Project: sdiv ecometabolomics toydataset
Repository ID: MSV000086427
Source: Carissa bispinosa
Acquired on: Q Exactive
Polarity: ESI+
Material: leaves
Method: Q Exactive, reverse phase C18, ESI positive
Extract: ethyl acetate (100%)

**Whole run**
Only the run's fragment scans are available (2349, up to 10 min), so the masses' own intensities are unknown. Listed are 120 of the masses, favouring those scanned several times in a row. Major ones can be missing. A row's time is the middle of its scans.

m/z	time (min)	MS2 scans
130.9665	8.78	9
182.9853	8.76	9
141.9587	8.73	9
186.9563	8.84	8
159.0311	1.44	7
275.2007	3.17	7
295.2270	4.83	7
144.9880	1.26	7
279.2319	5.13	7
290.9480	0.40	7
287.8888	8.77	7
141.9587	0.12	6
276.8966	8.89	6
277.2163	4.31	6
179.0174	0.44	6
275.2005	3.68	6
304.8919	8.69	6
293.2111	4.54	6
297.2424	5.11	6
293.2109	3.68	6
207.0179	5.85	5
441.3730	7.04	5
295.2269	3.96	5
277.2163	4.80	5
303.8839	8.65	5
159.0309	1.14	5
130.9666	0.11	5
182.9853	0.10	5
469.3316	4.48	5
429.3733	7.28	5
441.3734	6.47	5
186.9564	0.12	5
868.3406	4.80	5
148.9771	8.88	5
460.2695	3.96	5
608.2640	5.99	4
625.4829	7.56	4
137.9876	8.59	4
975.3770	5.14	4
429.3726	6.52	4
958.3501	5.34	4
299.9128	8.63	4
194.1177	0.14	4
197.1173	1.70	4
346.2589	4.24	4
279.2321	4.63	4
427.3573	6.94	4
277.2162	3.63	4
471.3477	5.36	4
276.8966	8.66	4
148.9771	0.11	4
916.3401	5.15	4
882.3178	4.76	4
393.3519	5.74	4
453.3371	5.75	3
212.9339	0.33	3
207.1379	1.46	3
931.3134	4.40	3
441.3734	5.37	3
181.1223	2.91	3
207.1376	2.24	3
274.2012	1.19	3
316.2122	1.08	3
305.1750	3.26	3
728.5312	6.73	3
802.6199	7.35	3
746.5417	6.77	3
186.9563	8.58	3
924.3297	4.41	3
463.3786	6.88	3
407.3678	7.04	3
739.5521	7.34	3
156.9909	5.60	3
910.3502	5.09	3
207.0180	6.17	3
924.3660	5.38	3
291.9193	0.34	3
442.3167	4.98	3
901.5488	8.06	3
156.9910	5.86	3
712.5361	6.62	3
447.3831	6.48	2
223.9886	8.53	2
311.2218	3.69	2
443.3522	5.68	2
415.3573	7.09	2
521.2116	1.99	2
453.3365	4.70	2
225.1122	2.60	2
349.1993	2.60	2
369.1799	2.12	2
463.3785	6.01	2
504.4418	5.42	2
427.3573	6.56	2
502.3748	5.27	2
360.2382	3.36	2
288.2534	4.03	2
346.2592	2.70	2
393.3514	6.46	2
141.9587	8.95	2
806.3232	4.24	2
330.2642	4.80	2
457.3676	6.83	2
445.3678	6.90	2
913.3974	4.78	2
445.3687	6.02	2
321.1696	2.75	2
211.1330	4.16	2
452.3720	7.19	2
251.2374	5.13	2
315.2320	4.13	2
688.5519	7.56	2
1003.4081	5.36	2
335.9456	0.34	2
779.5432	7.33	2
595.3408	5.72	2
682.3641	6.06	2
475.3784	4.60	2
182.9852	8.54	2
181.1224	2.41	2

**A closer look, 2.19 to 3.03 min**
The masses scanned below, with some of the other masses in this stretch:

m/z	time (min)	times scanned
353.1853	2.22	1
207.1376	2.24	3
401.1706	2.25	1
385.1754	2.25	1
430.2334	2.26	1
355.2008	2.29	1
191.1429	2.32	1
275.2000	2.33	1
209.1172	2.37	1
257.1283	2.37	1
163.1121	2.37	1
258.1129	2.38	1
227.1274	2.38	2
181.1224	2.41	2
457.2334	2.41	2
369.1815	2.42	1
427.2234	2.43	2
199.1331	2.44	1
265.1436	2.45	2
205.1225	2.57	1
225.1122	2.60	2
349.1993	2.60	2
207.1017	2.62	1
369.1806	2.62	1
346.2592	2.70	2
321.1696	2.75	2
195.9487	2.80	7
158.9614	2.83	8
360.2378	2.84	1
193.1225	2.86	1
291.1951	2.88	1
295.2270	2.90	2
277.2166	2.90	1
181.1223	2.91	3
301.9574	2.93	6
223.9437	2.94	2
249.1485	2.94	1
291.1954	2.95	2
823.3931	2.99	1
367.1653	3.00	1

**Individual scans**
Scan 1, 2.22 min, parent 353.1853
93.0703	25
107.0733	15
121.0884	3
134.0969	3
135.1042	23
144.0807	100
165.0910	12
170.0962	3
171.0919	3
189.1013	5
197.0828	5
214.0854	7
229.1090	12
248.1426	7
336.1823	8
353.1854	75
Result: Likely formula C21H24N2O3 ([M+H]+, ion C21H25N2O3+).
Peaks: 353.1854 C21H25N2O3+ (precursor) | 165.0910 C10H13O2+ | 144.0807 C10H10N+ | 135.1042 C9H13N+• | 107.0733 C7H9N+• | 93.0703 C7H9+

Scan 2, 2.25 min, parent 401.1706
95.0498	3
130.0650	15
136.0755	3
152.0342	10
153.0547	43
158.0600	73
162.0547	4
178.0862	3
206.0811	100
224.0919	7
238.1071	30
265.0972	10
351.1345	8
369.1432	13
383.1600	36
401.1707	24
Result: [M+H]+ of C21H24N2O6; best candidate, uncertain: COC(=O)C1=COC(C)C2CN(CCC3(O)C(=O)Nc4ccccc43)C(=O)CC12. Class: Indoles and derivatives.
Peaks: 401.1707 C21H25N2O6+ (precursor) | 383.1600 C21H23N2O5+ | 351.1345 C20H19N2O4+ | 265.0972 C16H13N2O2+ | 224.0919 C11H14NO4+ | 206.0811 C11H12NO3+ | 158.0600 C10H8NO+ | 153.0547 C8H9O3+ | 152.0342 C7H6NO3+ | 130.0650 C9H8N+
Possible structures for C21H24N2O6 [M+H]+ (probability): COC(=O)C1=COC(C)C2CN(CCC3(O)C(=O)Nc4ccccc43)C(=O)CC12: 0.63 | other: 0.37

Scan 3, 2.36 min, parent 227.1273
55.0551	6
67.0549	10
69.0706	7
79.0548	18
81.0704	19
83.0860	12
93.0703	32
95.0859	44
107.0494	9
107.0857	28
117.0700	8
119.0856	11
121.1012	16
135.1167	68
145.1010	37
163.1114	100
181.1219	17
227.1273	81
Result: Likely formula C12H18O4 ([M+H]+, ion C12H19O4+).
Peaks: 227.1273 C12H19O4+ (precursor) | 163.1114 C11H15O+ | 145.1010 C11H13+ | 135.1167 C10H15+ | 121.1012 C9H13+ | 119.0856 C9H11+ | 117.0700 C9H9+ | 107.0857 C8H11+ | 107.0494 C7H7O+ | 95.0859 C7H11+ | 93.0703 C7H9+ | 83.0860 C6H11+ | 81.0704 C6H9+ | 79.0548 C6H7+ | 69.0706 C5H9+ | 67.0549 C5H7+ | 55.0551 C4H7+

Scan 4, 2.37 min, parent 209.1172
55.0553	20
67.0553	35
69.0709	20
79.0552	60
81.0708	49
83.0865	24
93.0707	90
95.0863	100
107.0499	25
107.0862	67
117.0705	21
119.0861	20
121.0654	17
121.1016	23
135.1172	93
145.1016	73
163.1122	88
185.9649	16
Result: Elutes with scan 3, and the two masses fit one molecule, C12H18O4, as [M+H]+ there and [M+H-H2O]+ here. So this ion is probably C12H17O3+.
Peaks: 163.1122 C11H15O+ | 145.1016 C11H13+ | 135.1172 C10H15+ | 121.1016 C9H13+ | 121.0654 C8H9O+ | 119.0861 C9H11+ | 117.0705 C9H9+ | 107.0862 C8H11+ | 107.0499 C7H7O+ | 95.0863 C7H11+ | 93.0707 C7H9+ | 81.0708 C6H9+ | 79.0552 C6H7+ | 69.0709 C5H9+ | 67.0553 C5H7+ | 55.0553 C4H7+

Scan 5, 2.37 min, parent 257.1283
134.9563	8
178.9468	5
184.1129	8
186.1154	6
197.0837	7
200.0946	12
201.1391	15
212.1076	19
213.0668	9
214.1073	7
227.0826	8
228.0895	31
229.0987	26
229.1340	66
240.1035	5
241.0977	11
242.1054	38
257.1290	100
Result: The ion is C15H17N2O2+.
Peaks: 257.1290 C15H17N2O2+ (precursor) | 242.1054 C14H14N2O2+• | 241.0977 C14H13N2O2+ | 240.1035 C15H14NO2+ | 229.1340 C14H17N2O+ | 229.0987 C13H13N2O2+ | 228.0895 C13H12N2O2+• | 227.0826 C13H11N2O2+ | 213.0668 C12H9N2O2+ | 212.1076 C14H14NO+ | 201.1391 C13H17N2+ | 200.0946 C12H12N2O+• | 197.0837 C13H11NO+• | 184.1129 C13H14N+

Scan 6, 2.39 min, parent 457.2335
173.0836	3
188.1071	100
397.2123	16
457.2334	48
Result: [M+H]+ of Vindoline (C25H32N2O6); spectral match. CCC12C=CCN3CCC4(c5ccc(OC)cc5N(C)C4C(O)(C(=O)OC)C1OC(C)=O)C32. (Plumeran-type alkaloids).
Peaks: 457.2334 C25H33N2O6+ (precursor) | 397.2123 C23H29N2O4+ | 188.1071 C12H14NO+

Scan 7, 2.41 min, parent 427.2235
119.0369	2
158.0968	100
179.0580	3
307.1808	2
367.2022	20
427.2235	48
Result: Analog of Vindoline (CCC12C=CCN3CCC4(c5ccc(OC)cc5N(C)C4C(O)(C(=O)OC)C1OC(C)=O)C32); mass difference -30.0106, -CH2O. 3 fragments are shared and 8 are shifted. That gives C24H30N2O5 ([M+H]+).
Peaks: 427.2235 C24H31N2O5+ (precursor) | 367.2022 C22H27N2O3+ | 307.1808 C20H23N2O+ | 158.0968 C11H12N+

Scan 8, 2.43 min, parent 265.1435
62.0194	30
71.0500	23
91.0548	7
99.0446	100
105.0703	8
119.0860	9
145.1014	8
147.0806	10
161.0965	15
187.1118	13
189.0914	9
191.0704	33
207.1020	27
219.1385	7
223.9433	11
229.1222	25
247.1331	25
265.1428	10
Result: The ion is C15H21O4+.
Peaks: 265.1428 C15H21O4+ (precursor) | 247.1331 C15H19O3+ | 229.1222 C15H17O2+ | 219.1385 C14H19O2+ | 207.1020 C12H15O3+ | 191.0704 C11H11O3+ | 189.0914 C12H13O2+ | 187.1118 C13H15O+ | 161.0965 C11H13O+ | 147.0806 C10H11O+ | 145.1014 C11H13+ | 119.0860 C9H11+ | 105.0703 C8H9+ | 99.0446 C5H7O2+ | 91.0548 C7H7+ | 71.0500 C4H7O+

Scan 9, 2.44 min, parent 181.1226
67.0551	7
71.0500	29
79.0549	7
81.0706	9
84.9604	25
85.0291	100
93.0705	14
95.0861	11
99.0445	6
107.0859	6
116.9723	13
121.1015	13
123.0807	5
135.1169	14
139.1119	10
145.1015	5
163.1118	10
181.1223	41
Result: The ion is C11H17O2+.
Peaks: 181.1223 C11H17O2+ (precursor) | 163.1118 C11H15O+ | 145.1015 C11H13+ | 139.1119 C9H15O+ | 135.1169 C10H15+ | 123.0807 C8H11O+ | 121.1015 C9H13+ | 107.0859 C8H11+ | 99.0445 C5H7O2+ | 95.0861 C7H11+ | 93.0705 C7H9+ | 85.0291 C4H5O2+ | 81.0706 C6H9+ | 79.0549 C6H7+ | 71.0500 C4H7O+ | 67.0551 C5H7+

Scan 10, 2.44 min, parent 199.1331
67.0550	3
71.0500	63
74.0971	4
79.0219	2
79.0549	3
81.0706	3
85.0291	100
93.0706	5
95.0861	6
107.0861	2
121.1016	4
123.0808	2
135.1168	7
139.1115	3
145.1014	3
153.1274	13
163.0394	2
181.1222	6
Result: The ion is C11H19O3+.
Peaks: 181.1222 C11H17O2+ | 153.1274 C10H17O+ | 135.1168 C10H15+ | 95.0861 C7H11+ | 93.0706 C7H9+ | 85.0291 C4H5O2+ | 71.0500 C4H7O+

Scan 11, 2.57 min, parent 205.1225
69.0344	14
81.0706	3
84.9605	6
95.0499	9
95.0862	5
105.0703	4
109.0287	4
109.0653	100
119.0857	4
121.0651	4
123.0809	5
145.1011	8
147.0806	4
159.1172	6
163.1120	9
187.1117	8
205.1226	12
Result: The ion is C13H17O2+.
Peaks: 205.1226 C13H17O2+ (precursor) | 187.1117 C13H15O+ | 163.1120 C11H15O+ | 159.1172 C12H15+ | 145.1011 C11H13+ | 123.0809 C8H11O+ | 119.0857 C9H11+ | 109.0653 C7H9O+ | 109.0287 C6H5O2+ | 95.0862 C7H11+ | 95.0499 C6H7O+ | 69.0344 C4H5O+

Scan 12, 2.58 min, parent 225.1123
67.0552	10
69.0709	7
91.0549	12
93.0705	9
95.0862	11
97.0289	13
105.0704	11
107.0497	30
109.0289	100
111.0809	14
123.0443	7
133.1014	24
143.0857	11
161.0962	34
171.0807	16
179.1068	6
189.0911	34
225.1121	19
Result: Likely formula C12H16O4 ([M+H]+, ion C12H17O4+).
Peaks: 225.1121 C12H17O4+ (precursor) | 189.0911 C12H13O2+ | 179.1068 C11H15O2+ | 171.0807 C12H11O+ | 161.0962 C11H13O+ | 143.0857 C11H11+ | 133.1014 C10H13+ | 123.0443 C7H7O2+ | 111.0809 C7H11O+ | 109.0289 C6H5O2+ | 107.0497 C7H7O+ | 105.0704 C8H9+ | 97.0289 C5H5O2+ | 95.0862 C7H11+ | 93.0705 C7H9+ | 91.0549 C7H7+ | 69.0709 C5H9+ | 67.0552 C5H7+
Possible structures for C12H16O4 [M+H]+ (probability): 7-(2,5-dioxocyclopent-3-en-1-yl)heptanoic acid, O=C(O)CCCCCCC1C(=O)C=CC1=O: 0.20 | other: 0.80

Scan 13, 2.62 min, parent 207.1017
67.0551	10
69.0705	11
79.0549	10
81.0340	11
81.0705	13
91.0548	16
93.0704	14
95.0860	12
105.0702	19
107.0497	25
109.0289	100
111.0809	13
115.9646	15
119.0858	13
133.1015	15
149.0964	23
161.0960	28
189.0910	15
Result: Comes out with scan 12, and together they fit one molecule, C12H16O4, as [M+H]+ there and [M+H-H2O]+ here. The ion is then C12H15O3+.
Peaks: 189.0910 C12H13O2+ | 161.0960 C11H13O+ | 149.0964 C10H13O+ | 133.1015 C10H13+ | 119.0858 C9H11+ | 111.0809 C7H11O+ | 109.0289 C6H5O2+ | 107.0497 C7H7O+ | 105.0702 C8H9+ | 95.0860 C7H11+ | 93.0704 C7H9+ | 91.0548 C7H7+ | 81.0705 C6H9+ | 81.0340 C5H5O+ | 79.0549 C6H7+ | 69.0705 C5H9+ | 67.0551 C5H7+

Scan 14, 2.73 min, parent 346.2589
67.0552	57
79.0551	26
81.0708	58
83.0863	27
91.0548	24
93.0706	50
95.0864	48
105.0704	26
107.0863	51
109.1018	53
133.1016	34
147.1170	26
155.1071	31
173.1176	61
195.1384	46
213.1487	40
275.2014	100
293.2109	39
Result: Likely formula C18H32O5 ([M+NH4]+, ion C18H36NO5+). Class: Fatty Acyls.
Peaks: 293.2109 C18H29O3+ | 275.2014 C18H27O2+ | 213.1487 C12H21O3+ | 173.1176 C9H17O3+ | 155.1071 C9H15O2+ | 147.1170 C11H15+ | 133.1016 C10H13+ | 109.1018 C8H13+ | 107.0863 C8H11+ | 105.0704 C8H9+ | 95.0864 C7H11+ | 93.0706 C7H9+ | 91.0548 C7H7+ | 83.0863 C6H11+ | 81.0708 C6H9+ | 79.0551 C6H7+ | 67.0552 C5H7+

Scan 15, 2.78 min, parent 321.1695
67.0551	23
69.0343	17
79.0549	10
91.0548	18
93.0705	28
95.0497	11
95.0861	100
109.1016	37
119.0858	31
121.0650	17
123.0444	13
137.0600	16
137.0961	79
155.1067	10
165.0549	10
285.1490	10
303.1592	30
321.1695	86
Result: Likely formula C18H24O5 ([M+H]+, ion C18H25O5+).
Peaks: 321.1695 C18H25O5+ (precursor) | 303.1592 C18H23O4+ | 285.1490 C18H21O3+ | 165.0549 C9H9O3+ | 155.1067 C9H15O2+ | 137.0961 C9H13O+ | 137.0600 C8H9O2+ | 123.0444 C7H7O2+ | 121.0650 C8H9O+ | 119.0858 C9H11+ | 109.1016 C8H13+ | 95.0861 C7H11+ | 95.0497 C6H7O+ | 93.0705 C7H9+ | 91.0548 C7H7+ | 79.0549 C6H7+ | 69.0343 C4H5O+ | 67.0551 C5H7+

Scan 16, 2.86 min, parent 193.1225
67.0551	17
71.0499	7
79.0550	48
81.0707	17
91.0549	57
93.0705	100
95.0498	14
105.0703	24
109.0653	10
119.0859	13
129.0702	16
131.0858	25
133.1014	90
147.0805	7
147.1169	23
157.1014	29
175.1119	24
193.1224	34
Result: The ion is C12H17O2+.
Peaks: 193.1224 C12H17O2+ (precursor) | 175.1119 C12H15O+ | 157.1014 C12H13+ | 147.1169 C11H15+ | 147.0805 C10H11O+ | 133.1014 C10H13+ | 131.0858 C10H11+ | 129.0702 C10H9+ | 119.0859 C9H11+ | 109.0653 C7H9O+ | 105.0703 C8H9+ | 95.0498 C6H7O+ | 93.0705 C7H9+ | 91.0549 C7H7+ | 81.0707 C6H9+ | 79.0550 C6H7+ | 71.0499 C4H7O+ | 67.0551 C5H7+

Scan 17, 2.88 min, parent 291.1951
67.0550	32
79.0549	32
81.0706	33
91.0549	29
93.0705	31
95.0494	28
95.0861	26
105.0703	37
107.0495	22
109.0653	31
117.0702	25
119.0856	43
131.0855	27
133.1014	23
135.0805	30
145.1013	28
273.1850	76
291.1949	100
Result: Level 3: related to the [M+H-H2O]+ ion of Prostaglandin A1, CCCCCC(O)C=CC1C=CC(=O)C1CCCCCCC(=O)O, with -C2H4 (-28.0313 Da). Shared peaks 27, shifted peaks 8. That gives C18H27O3+. Treat the relationship as a lead only.
Peaks: 291.1949 C18H27O3+ (precursor) | 273.1850 C18H25O2+ | 145.1013 C11H13+ | 135.0805 C9H11O+ | 133.1014 C10H13+ | 131.0855 C10H11+ | 119.0856 C9H11+ | 117.0702 C9H9+ | 109.0653 C7H9O+ | 107.0495 C7H7O+ | 105.0703 C8H9+ | 95.0861 C7H11+ | 95.0494 C6H7O+ | 93.0705 C7H9+ | 91.0549 C7H7+ | 81.0706 C6H9+ | 79.0549 C6H7+ | 67.0550 C5H7+

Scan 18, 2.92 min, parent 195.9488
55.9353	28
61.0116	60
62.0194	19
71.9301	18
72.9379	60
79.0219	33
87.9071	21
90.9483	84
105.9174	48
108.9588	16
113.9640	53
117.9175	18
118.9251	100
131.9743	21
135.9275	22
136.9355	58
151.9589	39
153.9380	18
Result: Likely inorganic or metal-containing ion.

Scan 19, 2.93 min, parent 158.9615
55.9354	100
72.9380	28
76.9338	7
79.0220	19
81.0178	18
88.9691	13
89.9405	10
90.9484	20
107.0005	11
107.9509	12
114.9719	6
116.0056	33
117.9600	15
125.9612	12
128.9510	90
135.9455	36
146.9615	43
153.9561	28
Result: Likely salt cluster ion.

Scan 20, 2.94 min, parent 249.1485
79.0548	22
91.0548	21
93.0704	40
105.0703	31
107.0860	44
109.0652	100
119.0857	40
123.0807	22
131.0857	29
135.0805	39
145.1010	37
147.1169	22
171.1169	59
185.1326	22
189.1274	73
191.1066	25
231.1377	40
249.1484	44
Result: The ion is C15H21O3+.
Peaks: 249.1484 C15H21O3+ (precursor) | 191.1066 C12H15O2+ | 189.1274 C13H17O+ | 185.1326 C14H17+ | 171.1169 C13H15+ | 147.1169 C11H15+ | 145.1010 C11H13+ | 135.0805 C9H11O+ | 131.0857 C10H11+ | 123.0807 C8H11O+ | 119.0857 C9H11+ | 109.0652 C7H9O+ | 107.0860 C8H11+ | 105.0703 C8H9+ | 93.0704 C7H9+ | 91.0548 C7H7+ | 79.0548 C6H7+

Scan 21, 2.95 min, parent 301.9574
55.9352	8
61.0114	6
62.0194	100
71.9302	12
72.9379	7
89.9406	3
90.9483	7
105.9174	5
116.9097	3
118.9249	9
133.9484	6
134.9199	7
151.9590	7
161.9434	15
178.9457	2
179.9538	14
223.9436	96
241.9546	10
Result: Likely inorganic or metal-containing ion.

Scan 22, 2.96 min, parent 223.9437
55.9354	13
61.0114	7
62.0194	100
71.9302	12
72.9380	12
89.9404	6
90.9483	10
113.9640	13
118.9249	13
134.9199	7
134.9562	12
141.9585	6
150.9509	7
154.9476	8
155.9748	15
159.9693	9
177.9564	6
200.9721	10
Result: Likely inorganic or metal-containing ion.

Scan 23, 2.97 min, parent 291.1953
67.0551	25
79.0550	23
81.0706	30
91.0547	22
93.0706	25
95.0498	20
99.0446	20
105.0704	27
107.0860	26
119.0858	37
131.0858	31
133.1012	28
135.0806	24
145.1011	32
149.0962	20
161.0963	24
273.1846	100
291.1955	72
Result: The ion is C18H27O3+.
Peaks: 291.1955 C18H27O3+ (precursor) | 161.0963 C11H13O+ | 149.0962 C10H13O+ | 145.1011 C11H13+ | 135.0806 C9H11O+ | 133.1012 C10H13+ | 131.0858 C10H11+ | 119.0858 C9H11+ | 107.0860 C8H11+ | 105.0704 C8H9+ | 99.0446 C5H7O2+ | 95.0498 C6H7O+ | 93.0706 C7H9+ | 91.0547 C7H7+ | 81.0706 C6H9+ | 79.0550 C6H7+ | 67.0551 C5H7+

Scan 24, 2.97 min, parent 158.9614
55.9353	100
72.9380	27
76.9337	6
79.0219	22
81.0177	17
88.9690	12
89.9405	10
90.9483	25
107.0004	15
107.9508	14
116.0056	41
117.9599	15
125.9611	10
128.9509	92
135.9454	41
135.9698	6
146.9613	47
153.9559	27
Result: Likely salt cluster ion.

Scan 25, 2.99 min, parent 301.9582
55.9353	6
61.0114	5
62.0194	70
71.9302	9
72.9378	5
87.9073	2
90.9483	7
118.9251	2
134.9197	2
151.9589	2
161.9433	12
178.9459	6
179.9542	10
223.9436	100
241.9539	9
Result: Likely inorganic or metal-containing ion.

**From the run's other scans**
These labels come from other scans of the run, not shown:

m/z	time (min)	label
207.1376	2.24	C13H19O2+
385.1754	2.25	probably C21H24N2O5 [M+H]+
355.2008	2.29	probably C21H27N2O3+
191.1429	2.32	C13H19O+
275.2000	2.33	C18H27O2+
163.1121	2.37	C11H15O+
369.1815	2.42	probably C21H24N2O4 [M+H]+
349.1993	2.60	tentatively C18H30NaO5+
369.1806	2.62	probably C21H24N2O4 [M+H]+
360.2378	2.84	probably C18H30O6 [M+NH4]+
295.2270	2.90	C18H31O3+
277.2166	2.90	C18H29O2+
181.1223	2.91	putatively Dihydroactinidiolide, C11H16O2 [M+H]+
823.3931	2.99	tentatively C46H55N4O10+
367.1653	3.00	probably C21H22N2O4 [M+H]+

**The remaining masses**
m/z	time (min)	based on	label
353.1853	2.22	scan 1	probably C21H24N2O3 [M+H]+
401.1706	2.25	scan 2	tentatively COC(=O)C1=COC(C)C2CN(CCC3(O)C(=O)Nc4ccccc43)C(=O)CC12, C21H24N2O6 [M+H]+
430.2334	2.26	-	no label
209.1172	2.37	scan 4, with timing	probably [M+H-H2O]+ of the molecule that gives 227.1274 (C12H18O4)
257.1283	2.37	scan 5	C15H17N2O2+
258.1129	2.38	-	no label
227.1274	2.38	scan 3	probably C12H18O4 [M+H]+
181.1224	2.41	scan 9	C11H17O2+
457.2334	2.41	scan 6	putatively Vindoline, C25H32N2O6 [M+H]+
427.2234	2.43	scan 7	probably C24H30N2O5 [M+H]+
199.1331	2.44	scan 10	C11H19O3+
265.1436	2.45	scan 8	C15H21O4+
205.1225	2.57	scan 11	C13H17O2+
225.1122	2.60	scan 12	probably C12H16O4 [M+H]+
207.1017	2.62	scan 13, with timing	probably [M+H-H2O]+ of the molecule that gives 225.1122 (C12H16O4)
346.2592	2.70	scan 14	probably C18H32O5 [M+NH4]+
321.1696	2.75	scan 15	probably C18H24O5 [M+H]+
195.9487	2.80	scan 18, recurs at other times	probably an inorganic or metal-containing ion (perhaps background, or a peak's tail)
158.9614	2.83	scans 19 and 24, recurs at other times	probably a salt cluster ion (perhaps background, or a peak's tail)
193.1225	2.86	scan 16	C12H17O2+
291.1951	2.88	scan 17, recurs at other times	C18H27O3+ (perhaps background, or a peak's tail)
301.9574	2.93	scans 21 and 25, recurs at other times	probably an inorganic or metal-containing ion (perhaps background, or a peak's tail)
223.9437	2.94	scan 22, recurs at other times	probably an inorganic or metal-containing ion (perhaps background, or a peak's tail)
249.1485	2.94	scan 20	C15H21O3+
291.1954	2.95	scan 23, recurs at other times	C18H27O3+ (perhaps background, or a peak's tail)

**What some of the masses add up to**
- At 2.38 min, 2 masses probably come from one molecule, C12H18O4: 227.1274 [M+H]+ and 209.1172 [M+H-H2O]+.
- At 2.60 min, 2 masses probably come from one molecule, C12H16O4: 225.1122 [M+H]+ and 207.1017 [M+H-H2O]+.